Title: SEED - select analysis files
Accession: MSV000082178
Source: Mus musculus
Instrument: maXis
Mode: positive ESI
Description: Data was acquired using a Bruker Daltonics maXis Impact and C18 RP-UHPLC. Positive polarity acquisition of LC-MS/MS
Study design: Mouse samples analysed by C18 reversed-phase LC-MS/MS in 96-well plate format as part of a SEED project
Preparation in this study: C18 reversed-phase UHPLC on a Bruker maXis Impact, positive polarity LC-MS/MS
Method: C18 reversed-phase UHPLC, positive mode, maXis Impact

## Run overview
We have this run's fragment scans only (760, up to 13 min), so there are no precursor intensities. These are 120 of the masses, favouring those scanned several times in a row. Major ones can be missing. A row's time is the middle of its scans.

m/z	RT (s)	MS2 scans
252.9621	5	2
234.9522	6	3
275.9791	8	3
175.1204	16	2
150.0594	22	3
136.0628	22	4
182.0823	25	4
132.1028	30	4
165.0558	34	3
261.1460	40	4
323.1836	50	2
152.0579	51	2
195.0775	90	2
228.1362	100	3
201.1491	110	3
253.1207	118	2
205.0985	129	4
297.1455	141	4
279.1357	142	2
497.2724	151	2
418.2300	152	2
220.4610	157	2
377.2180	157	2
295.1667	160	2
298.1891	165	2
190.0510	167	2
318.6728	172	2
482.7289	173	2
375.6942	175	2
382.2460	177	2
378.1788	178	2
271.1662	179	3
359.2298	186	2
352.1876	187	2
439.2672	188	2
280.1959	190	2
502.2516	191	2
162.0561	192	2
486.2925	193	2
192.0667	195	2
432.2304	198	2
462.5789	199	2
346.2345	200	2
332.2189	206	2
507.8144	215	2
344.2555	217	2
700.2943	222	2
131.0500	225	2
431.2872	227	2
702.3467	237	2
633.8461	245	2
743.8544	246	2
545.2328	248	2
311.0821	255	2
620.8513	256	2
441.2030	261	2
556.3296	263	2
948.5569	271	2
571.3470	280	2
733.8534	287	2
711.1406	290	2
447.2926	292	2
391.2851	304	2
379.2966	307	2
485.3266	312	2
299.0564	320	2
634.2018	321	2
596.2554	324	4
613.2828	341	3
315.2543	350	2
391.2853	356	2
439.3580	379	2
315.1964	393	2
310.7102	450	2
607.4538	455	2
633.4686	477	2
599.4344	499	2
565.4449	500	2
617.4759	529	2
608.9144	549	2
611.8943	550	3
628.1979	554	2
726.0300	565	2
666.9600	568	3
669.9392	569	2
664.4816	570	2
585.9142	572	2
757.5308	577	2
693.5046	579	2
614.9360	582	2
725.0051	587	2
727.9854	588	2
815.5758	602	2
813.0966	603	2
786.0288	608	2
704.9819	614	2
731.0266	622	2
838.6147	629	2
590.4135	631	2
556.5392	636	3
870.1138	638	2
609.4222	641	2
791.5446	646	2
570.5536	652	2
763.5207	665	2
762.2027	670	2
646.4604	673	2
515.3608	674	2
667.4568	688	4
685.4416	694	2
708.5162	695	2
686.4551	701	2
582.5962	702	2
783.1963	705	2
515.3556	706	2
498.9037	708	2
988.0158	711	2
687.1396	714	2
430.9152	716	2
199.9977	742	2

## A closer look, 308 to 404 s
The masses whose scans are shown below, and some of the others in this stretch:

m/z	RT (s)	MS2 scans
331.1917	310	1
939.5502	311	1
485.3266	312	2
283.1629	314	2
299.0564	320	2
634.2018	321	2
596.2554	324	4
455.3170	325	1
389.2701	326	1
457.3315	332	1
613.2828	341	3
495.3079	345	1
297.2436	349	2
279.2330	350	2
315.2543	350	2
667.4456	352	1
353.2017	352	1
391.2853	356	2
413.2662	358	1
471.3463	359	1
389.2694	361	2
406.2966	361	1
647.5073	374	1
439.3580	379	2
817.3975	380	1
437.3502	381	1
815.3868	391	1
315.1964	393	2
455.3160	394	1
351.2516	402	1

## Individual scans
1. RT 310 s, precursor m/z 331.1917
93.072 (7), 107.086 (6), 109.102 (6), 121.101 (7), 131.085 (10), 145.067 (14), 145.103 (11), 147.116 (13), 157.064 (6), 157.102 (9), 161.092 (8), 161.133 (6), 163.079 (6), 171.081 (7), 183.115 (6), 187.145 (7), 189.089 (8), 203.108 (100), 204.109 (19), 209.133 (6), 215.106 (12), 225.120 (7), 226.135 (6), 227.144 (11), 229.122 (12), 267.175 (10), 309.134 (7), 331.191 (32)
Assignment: Ion C20H27O4+, likely [M+H]+ of C20H26O4; structure open.
Assigned peaks:
  107.086 = C8H11+
  109.102 = C8H13+
  121.101 = C9H13+
  131.085 = C10H11+
  145.103 = C11H13+ (C9H14O4 lost)
  157.102 = C12H13+ (C8H14O4 lost)
  161.133 = C12H17+ (C8H10O4 lost)
  171.081 = C12H11O+ (C8H16O3 lost)
  203.108 = C13H15O2+ (C7H12O2 lost)
  209.133 = C16H17+ (C4H10O4 lost)
  227.144 = C16H19O+ (C4H8O3 lost)
  229.122 = C15H17O2+ (C5H10O2 lost)
  267.175 = C19H23O+ (CH2O2 + H2O lost)
  331.191 = C20H27O4+ (precursor)

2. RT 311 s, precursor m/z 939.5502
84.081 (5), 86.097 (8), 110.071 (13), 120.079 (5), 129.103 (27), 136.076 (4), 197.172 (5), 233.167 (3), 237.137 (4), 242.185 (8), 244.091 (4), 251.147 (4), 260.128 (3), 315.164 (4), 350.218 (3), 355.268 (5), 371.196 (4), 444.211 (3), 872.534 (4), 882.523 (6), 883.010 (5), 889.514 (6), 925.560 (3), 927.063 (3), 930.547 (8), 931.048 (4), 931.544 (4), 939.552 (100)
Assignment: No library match. No formula scored well. By mass alone: 110.071 C5H8N3+, 86.097 C5H12N+, 84.081 C5H10N+.

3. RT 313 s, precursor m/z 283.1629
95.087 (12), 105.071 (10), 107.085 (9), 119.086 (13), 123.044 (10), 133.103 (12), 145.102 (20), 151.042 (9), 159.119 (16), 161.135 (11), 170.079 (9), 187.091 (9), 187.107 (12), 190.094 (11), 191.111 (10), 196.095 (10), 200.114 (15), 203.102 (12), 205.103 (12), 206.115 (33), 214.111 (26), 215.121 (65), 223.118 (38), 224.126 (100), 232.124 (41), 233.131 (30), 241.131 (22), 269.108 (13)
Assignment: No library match. No formula scored well. By mass alone: 95.087 C7H11+.

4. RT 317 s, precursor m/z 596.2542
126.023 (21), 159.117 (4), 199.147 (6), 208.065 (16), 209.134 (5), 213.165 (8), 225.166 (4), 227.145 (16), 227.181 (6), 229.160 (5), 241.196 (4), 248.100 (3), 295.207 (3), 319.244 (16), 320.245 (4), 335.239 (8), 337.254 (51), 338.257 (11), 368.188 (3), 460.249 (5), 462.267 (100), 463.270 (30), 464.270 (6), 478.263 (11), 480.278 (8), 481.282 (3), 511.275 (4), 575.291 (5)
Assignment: Tentatively 3-Sulfocholyltaurine, CC(CCC(=O)NCCS(=O)(=O)O)C1CCC2C3C(O)CC4CC(OS(=O)(=O)O)CCC4(C)C3CC(O)C12C or a related isomer (C26H45NO10S2, [M+H]+). Class: Steroids and steroid derivatives.
Assigned peaks:
  126.023 = C2H8NO3S+
  208.065 = C7H14NO4S+
  209.134 = C16H17+
  213.165 = C16H21+
  227.145 = C16H19O+
  227.181 = C17H23+
  229.160 = C16H21O+
  241.196 = C18H25+
  319.244 = C24H31+
  335.239 = C24H31O+
  337.254 = C24H33O+
Structure candidates for C26H45NO10S2 [M+H]+, most likely first:
  40% 3-Sulfocholyltaurine, CC(CCC(=O)NCCS(=O)(=O)O)C1CCC2C3C(O)CC4CC(OS(=O)(=O)O)CCC4(C)C3CC(O)C12C
  13% CC(CCC(=O)NCCS(=O)(=O)O)C1CCC2C3C(OS(=O)(=O)O)CC4CC(O)CCC4(C)C3CC(O)C12C
  6% CC(CCC(=O)NCCS(=O)(=O)O)C1CCC2C3C(OS(=O)(=O)O)C(O)C4CC(O)CCC4(C)C3CCC12C
  41% none of these

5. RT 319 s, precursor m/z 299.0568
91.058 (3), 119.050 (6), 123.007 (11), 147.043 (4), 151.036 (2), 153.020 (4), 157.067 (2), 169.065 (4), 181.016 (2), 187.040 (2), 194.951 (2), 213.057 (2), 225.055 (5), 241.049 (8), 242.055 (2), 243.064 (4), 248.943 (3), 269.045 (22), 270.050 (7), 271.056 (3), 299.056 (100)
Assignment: Ion C16H11O6+, likely [M+H]+ of C16H10O6; structure open. This scan alone may not settle the call.
Assigned peaks:
  119.050 = C8H7O+ (C8H4O5 lost)
  153.020 = C7H5O4+ (C9H6O2 lost)
  169.065 = C12H9O+ (C4H2O5 lost)
  187.040 = C11H7O3+ (C5H4O3 lost)
  225.055 = C14H9O3+ (C2H2O3 lost)
  269.045 = C15H9O5+ (CH2O lost)
  299.056 = C16H11O6+ (precursor)
Structure candidates for C16H10O6 [M+H]+, most likely first:
  26% Irilone, O=c1c(-c2ccc(O)cc2)coc2cc3c(c(O)c12)OCO3
  4% Kanzakiflavone 2, O=c1cc(-c2ccc(O)cc2)oc2cc3c(c(O)c12)OCO3
  4% Glyzaglabrin, O=c1c(-c2ccc3c(c2O)OCO3)coc2cc(O)ccc12
  4% 5-hydroxypseudobaptigenin, O=c1c(-c2ccc3c(c2)OCO3)coc2cc(O)cc(O)c12
  3% O=c1c(-c2cc3c(cc2O)OCO3)coc2cc(O)ccc12
  59% none of these

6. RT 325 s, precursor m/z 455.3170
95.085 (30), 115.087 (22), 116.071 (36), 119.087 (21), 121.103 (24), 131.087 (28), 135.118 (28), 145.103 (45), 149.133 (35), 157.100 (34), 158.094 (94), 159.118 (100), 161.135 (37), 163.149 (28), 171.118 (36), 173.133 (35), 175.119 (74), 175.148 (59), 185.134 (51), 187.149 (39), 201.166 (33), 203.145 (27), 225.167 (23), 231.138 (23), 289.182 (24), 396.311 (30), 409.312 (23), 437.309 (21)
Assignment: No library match. No formula scored well. Mass differences fit H2O to 437.309, CH2O2 to 409.312. By mass alone: 173.133 C13H17+, 171.118 C13H15+, 163.149 C12H19+, 159.118 C12H15+, 149.133 C11H17+, 145.103 C11H13+, 135.118 C10H15+, 121.103 C9H13+, 119.087 C9H11+, 116.071 C5H10NO2+, 115.087 C5H11N2O+, 95.085 C7H11+.

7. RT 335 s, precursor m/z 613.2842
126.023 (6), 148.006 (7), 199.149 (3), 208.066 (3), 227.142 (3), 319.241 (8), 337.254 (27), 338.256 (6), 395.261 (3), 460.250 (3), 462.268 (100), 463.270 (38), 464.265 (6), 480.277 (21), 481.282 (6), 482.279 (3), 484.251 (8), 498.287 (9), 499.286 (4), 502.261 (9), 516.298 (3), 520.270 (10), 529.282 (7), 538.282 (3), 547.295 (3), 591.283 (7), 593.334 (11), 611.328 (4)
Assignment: Tentative composition C26H49N2O10S2+.
Assigned peaks:
  126.023 = C2H8NO3S+
  319.241 = C19H31N2O2+
Structure candidates for C26H45NO10S2 [M+NH4]+, most likely first:
  24% 3-Sulfocholyltaurine, CC(CCC(=O)NCCS(=O)(=O)O)C1CCC2C3C(O)CC4CC(OS(=O)(=O)O)CCC4(C)C3CC(O)C12C
  6% CC(CCC(=O)NCCS(=O)(=O)O)C1CCC2C3C(OS(=O)(=O)O)CC4CC(O)CCC4(C)C3CC(O)C12C
  70% none of these

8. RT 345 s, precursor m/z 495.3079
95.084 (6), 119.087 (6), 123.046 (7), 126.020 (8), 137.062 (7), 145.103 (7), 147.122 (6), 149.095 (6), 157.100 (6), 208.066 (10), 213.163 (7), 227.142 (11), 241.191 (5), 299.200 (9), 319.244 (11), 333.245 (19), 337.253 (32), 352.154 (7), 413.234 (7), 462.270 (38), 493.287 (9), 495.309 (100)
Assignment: Tentative composition C29H44NaO5+. This ion alone may not settle the call.
Assigned peaks:
  119.087 = C9H11+
  145.103 = C11H13+
  149.095 = C8H14NaO+
  227.142 = C14H20NaO+
  299.200 = C18H28NaO2+ (C11H16O3 lost)
  319.244 = C24H31+
  333.245 = C21H33O3+ (C8H11NaO2 lost)
  495.309 = C29H44NaO5+ (precursor)

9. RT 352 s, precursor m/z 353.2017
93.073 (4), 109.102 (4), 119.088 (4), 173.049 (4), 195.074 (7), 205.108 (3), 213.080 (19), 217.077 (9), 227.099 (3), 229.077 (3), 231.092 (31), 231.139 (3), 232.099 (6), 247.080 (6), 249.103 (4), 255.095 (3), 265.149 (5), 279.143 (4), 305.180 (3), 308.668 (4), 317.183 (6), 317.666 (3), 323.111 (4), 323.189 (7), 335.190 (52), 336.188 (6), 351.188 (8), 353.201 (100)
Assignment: Reads as metal adduct ion.

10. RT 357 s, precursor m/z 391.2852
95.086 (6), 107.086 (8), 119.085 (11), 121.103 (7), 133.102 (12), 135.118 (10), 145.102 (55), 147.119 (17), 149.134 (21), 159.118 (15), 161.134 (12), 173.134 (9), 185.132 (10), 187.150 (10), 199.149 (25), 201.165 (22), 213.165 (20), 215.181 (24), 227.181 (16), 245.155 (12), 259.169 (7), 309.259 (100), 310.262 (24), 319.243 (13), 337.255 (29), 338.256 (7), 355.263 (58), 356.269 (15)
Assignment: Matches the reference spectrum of 12-Ketolithocholic acid. Formula C24H38O4, ion [M+H]+, structure C(=O)(O)CCC(C)C1CCC2C3CCC4CC(O)CCC4(C)C3CC(=O)C12C.
Assigned peaks:
  95.086 = C7H11+
  107.086 = C8H11+
  119.085 = C9H11+
  121.103 = C9H13+
  133.102 = C10H13+
  135.118 = C10H15+
  145.102 = C11H13+
  147.119 = C11H15+
  149.134 = C11H17+
  159.118 = C12H15+
  161.134 = C12H17+
  173.134 = C13H17+
  187.150 = C14H19+
  199.149 = C15H19+ (C9H20O4 lost)
  201.165 = C15H21+ (C9H18O4 lost)
  213.165 = C16H21+ (C8H18O4 lost)
  215.181 = C16H23+ (C8H16O4 lost)
  227.181 = C17H23+ (C7H16O4 lost)
  245.155 = C16H21O2+ (C8H18O2 lost)
  259.169 = C17H23O2+ (C7H16O2 lost)
  309.259 = C23H33+
  319.243 = C24H31+
  337.255 = C24H33O+ (3 H2O lost)
  355.263 = C24H35O2+ (2 H2O lost)

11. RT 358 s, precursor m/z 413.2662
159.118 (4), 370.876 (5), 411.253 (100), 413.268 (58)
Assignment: Comes out with scan 10, and the two masses fit one molecule, C24H38O4, as [M+H]+ there and [M+Na]+ here. So this ion is probably C24H38NaO4+.

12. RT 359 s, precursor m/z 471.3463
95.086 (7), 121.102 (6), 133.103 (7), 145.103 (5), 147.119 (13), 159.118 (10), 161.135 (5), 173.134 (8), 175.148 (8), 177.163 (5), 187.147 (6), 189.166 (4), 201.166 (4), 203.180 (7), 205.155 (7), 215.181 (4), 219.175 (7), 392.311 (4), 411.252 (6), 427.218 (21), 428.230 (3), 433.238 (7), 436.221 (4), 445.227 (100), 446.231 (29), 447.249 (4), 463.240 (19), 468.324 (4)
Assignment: Tentative composition C30H47O4+. The call may need more than this one scan. Much of the strong signal is not assigned to this ion.

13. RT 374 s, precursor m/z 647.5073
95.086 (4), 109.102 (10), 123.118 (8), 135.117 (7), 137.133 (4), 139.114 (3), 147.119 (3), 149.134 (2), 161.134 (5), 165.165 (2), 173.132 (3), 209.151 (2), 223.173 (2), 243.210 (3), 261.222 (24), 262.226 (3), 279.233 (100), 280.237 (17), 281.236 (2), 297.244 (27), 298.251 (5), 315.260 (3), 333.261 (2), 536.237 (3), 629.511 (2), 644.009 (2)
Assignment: Tentative composition C36H71O9+.
Assigned peaks:
  109.102 = C8H13+
  123.118 = C9H15+
  135.117 = C10H15+
  137.133 = C10H17+
  161.134 = C12H17+
  261.222 = C18H29O+
  279.233 = C18H31O2+
  297.244 = C18H33O3+

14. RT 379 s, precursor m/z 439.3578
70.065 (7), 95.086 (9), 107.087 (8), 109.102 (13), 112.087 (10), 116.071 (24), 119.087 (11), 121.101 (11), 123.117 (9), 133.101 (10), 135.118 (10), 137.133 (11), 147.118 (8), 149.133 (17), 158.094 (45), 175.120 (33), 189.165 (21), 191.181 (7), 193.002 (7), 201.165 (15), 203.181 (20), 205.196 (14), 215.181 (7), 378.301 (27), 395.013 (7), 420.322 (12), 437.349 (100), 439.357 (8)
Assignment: Ion formula C30H47O2+; adduct and structure open. Much of the strong signal is not assigned to this ion.

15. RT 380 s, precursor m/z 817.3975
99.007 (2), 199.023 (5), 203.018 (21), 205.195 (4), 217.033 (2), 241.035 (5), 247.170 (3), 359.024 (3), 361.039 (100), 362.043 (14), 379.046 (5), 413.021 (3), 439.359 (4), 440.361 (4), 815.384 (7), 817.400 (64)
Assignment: Likely Betavulgaroside IV, CC1(C)CCC2(C(=O)O)CCC3(C)C(=CCC4C5(C)CCC(OC6OC(C(=O)O)C(O)C(OC(OCC(=O)O)C(O)C(=O)O)C6O)C(C)(C)C5CCC43C)C2C1 or a close isomer (C41H62O15, [M+Na]+).
Assigned peaks:
  199.023 = C6H8NaO6+
  203.018 = C5H8NaO7+
  361.039 = C11H14NaO12+
  817.400 = C41H62NaO15+ (precursor)

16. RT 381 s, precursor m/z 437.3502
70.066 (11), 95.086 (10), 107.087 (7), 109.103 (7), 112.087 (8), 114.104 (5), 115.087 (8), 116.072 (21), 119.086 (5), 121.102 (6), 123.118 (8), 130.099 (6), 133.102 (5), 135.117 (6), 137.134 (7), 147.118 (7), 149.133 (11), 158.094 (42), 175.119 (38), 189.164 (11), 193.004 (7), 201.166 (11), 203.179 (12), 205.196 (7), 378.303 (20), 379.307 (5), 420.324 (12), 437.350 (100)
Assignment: Probably FA 18:2 amide of arginine, C24H44N4O3, as [M+H]+.
Assigned peaks:
  70.066 = C4H8N+
  95.086 = C7H11+
  107.087 = C8H11+
  112.087 = C5H10N3+
  115.087 = C5H11N2O+
  116.072 = C5H10NO2+
  119.086 = C9H11+
  121.102 = C9H13+
  123.118 = C9H15+
  133.102 = C10H13+
  135.117 = C10H15+
  137.134 = C10H17+
  147.118 = C11H15+
  149.133 = C11H17+
  158.094 = C6H12N3O2+
  175.119 = C6H15N4O2+
  201.166 = C15H21+
  203.179 = C15H23+
  205.196 = C15H25+
  378.303 = C23H40NO3+ (CH5N3 lost)
  420.324 = C24H42N3O3+ (NH3 lost)
  437.350 = C24H45N4O3+ (precursor)

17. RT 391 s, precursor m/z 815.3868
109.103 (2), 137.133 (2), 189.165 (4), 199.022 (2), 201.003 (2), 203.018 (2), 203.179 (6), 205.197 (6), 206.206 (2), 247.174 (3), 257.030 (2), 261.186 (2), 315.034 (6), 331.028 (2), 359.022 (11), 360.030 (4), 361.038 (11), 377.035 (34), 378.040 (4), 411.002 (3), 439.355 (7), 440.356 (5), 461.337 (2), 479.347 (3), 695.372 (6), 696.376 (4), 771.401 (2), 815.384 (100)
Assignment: Tentatively Betavulgaroside II, CC1(C)CCC2(C(=O)O)CCC3(C)C(=CCC4C5(C)CCC(OC6OC(C(=O)O)C7OC(O)(C(=O)O)C(OCC(=O)O)OC7C6O)C(C)(C)C5CCC43C)C2C1 or a related isomer (C41H60O15, [M+Na]+).
Assigned peaks:
  137.133 = C10H17+
  189.165 = C14H21+
  199.022 = C6H8NaO6+
  201.003 = C5H6NaO7+
  203.018 = C5H8NaO7+
  205.197 = C15H25+
  261.186 = C17H25O2+
  315.034 = C10H12NaO10+
  377.035 = C11H14NaO13+
  439.355 = C28H48NaO2+
  695.372 = C36H55O13+ (C5H5NaO2 lost)
  771.401 = C40H60NaO13+ (CO2 lost)
  815.384 = C41H60NaO15+ (precursor)

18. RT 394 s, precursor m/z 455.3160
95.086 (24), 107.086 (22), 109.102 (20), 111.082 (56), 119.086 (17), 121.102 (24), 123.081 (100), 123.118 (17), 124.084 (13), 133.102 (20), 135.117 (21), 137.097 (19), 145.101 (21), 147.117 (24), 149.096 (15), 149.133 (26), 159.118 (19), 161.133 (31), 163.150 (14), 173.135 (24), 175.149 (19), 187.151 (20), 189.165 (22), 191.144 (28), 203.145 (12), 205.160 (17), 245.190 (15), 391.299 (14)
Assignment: Ion C29H43O4+, likely [M+H]+ of C29H42O4; structure open.
Assigned peaks:
  95.086 = C7H11+
  107.086 = C8H11+
  109.102 = C8H13+
  111.082 = C7H11O+
  119.086 = C9H11+
  121.102 = C9H13+
  123.081 = C8H11O+
  123.118 = C9H15+
  133.102 = C10H13+
  135.117 = C10H15+
  137.097 = C9H13O+
  145.101 = C11H13+
  147.117 = C11H15+
  149.133 = C11H17+
  159.118 = C12H15+
  161.133 = C12H17+
  163.150 = C12H19+
  175.149 = C13H19+
  189.165 = C14H21+
  191.144 = C13H19O+
  203.145 = C14H19O+
  205.160 = C14H21O+
  245.190 = C17H25O+

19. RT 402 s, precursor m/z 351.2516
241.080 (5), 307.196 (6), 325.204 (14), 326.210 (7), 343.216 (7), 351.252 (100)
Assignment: Ion formula C19H36NaO4+; adduct and structure open. This ion alone may not settle the call.

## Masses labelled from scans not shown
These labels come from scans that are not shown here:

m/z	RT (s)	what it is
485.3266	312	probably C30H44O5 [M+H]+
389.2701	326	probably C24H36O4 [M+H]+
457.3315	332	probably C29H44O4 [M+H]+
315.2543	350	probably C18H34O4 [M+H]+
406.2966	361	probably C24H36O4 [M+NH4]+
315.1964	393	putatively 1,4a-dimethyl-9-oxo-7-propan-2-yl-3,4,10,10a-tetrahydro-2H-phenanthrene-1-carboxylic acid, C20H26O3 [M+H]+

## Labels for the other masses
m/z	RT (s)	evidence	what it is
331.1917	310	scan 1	probably C20H26O4 [M+H]+
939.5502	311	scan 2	unlabelled
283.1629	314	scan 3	unlabelled
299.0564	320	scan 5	probably C16H10O6 [M+H]+
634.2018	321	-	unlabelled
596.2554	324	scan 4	tentatively 3-Sulfocholyltaurine or an isomer, C26H45NO10S2 [M+H]+
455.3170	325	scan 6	unlabelled
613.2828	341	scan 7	tentatively C26H49N2O10S2+
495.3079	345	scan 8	tentatively C29H44NaO5+
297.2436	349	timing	probably [M+H-H2O]+ of the molecule that gives 315.2543 (C18H34O4)
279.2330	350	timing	probably [M+H-2H2O]+ of the molecule that gives 315.2543 (C18H34O4)
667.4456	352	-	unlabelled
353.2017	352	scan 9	probably a metal adduct ion
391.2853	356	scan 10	putatively 12-Ketolithocholic acid, C24H38O4 [M+H]+
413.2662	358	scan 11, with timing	probably [M+Na]+ of the molecule that gives 391.2853 (putatively 12-Ketolithocholic acid)
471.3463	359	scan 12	tentatively C30H47O4+ (the spectrum may be mixed)
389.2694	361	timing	probably [M+H]+ of the molecule that gives 406.2966 (C24H36O4)
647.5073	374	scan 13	tentatively C36H71O9+
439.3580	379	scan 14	probably C30H47O2+ (the spectrum may be mixed)
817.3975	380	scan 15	likely Betavulgaroside IV or an isomer, C41H62O15 [M+Na]+
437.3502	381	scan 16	likely FA 18:2 amide of arginine, C24H44N4O3 [M+H]+
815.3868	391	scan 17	tentatively Betavulgaroside II or an isomer, C41H60O15 [M+Na]+
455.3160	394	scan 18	probably C29H42O4 [M+H]+
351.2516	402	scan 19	probably C19H36NaO4+

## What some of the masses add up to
- At 350 s, 3 masses probably come from one molecule, C18H34O4: 315.2543 [M+H]+, 297.2436 [M+H-H2O]+ and 279.2330 [M+H-2H2O]+.
- At 356 s, 2 masses probably come from one molecule, putatively 12-Ketolithocholic acid (C24H38O4): 391.2853 [M+H]+ and 413.2662 [M+Na]+.
- At 361 s, 2 masses probably come from one molecule, C24H36O4: 406.2966 [M+NH4]+ and 389.2694 [M+H]+.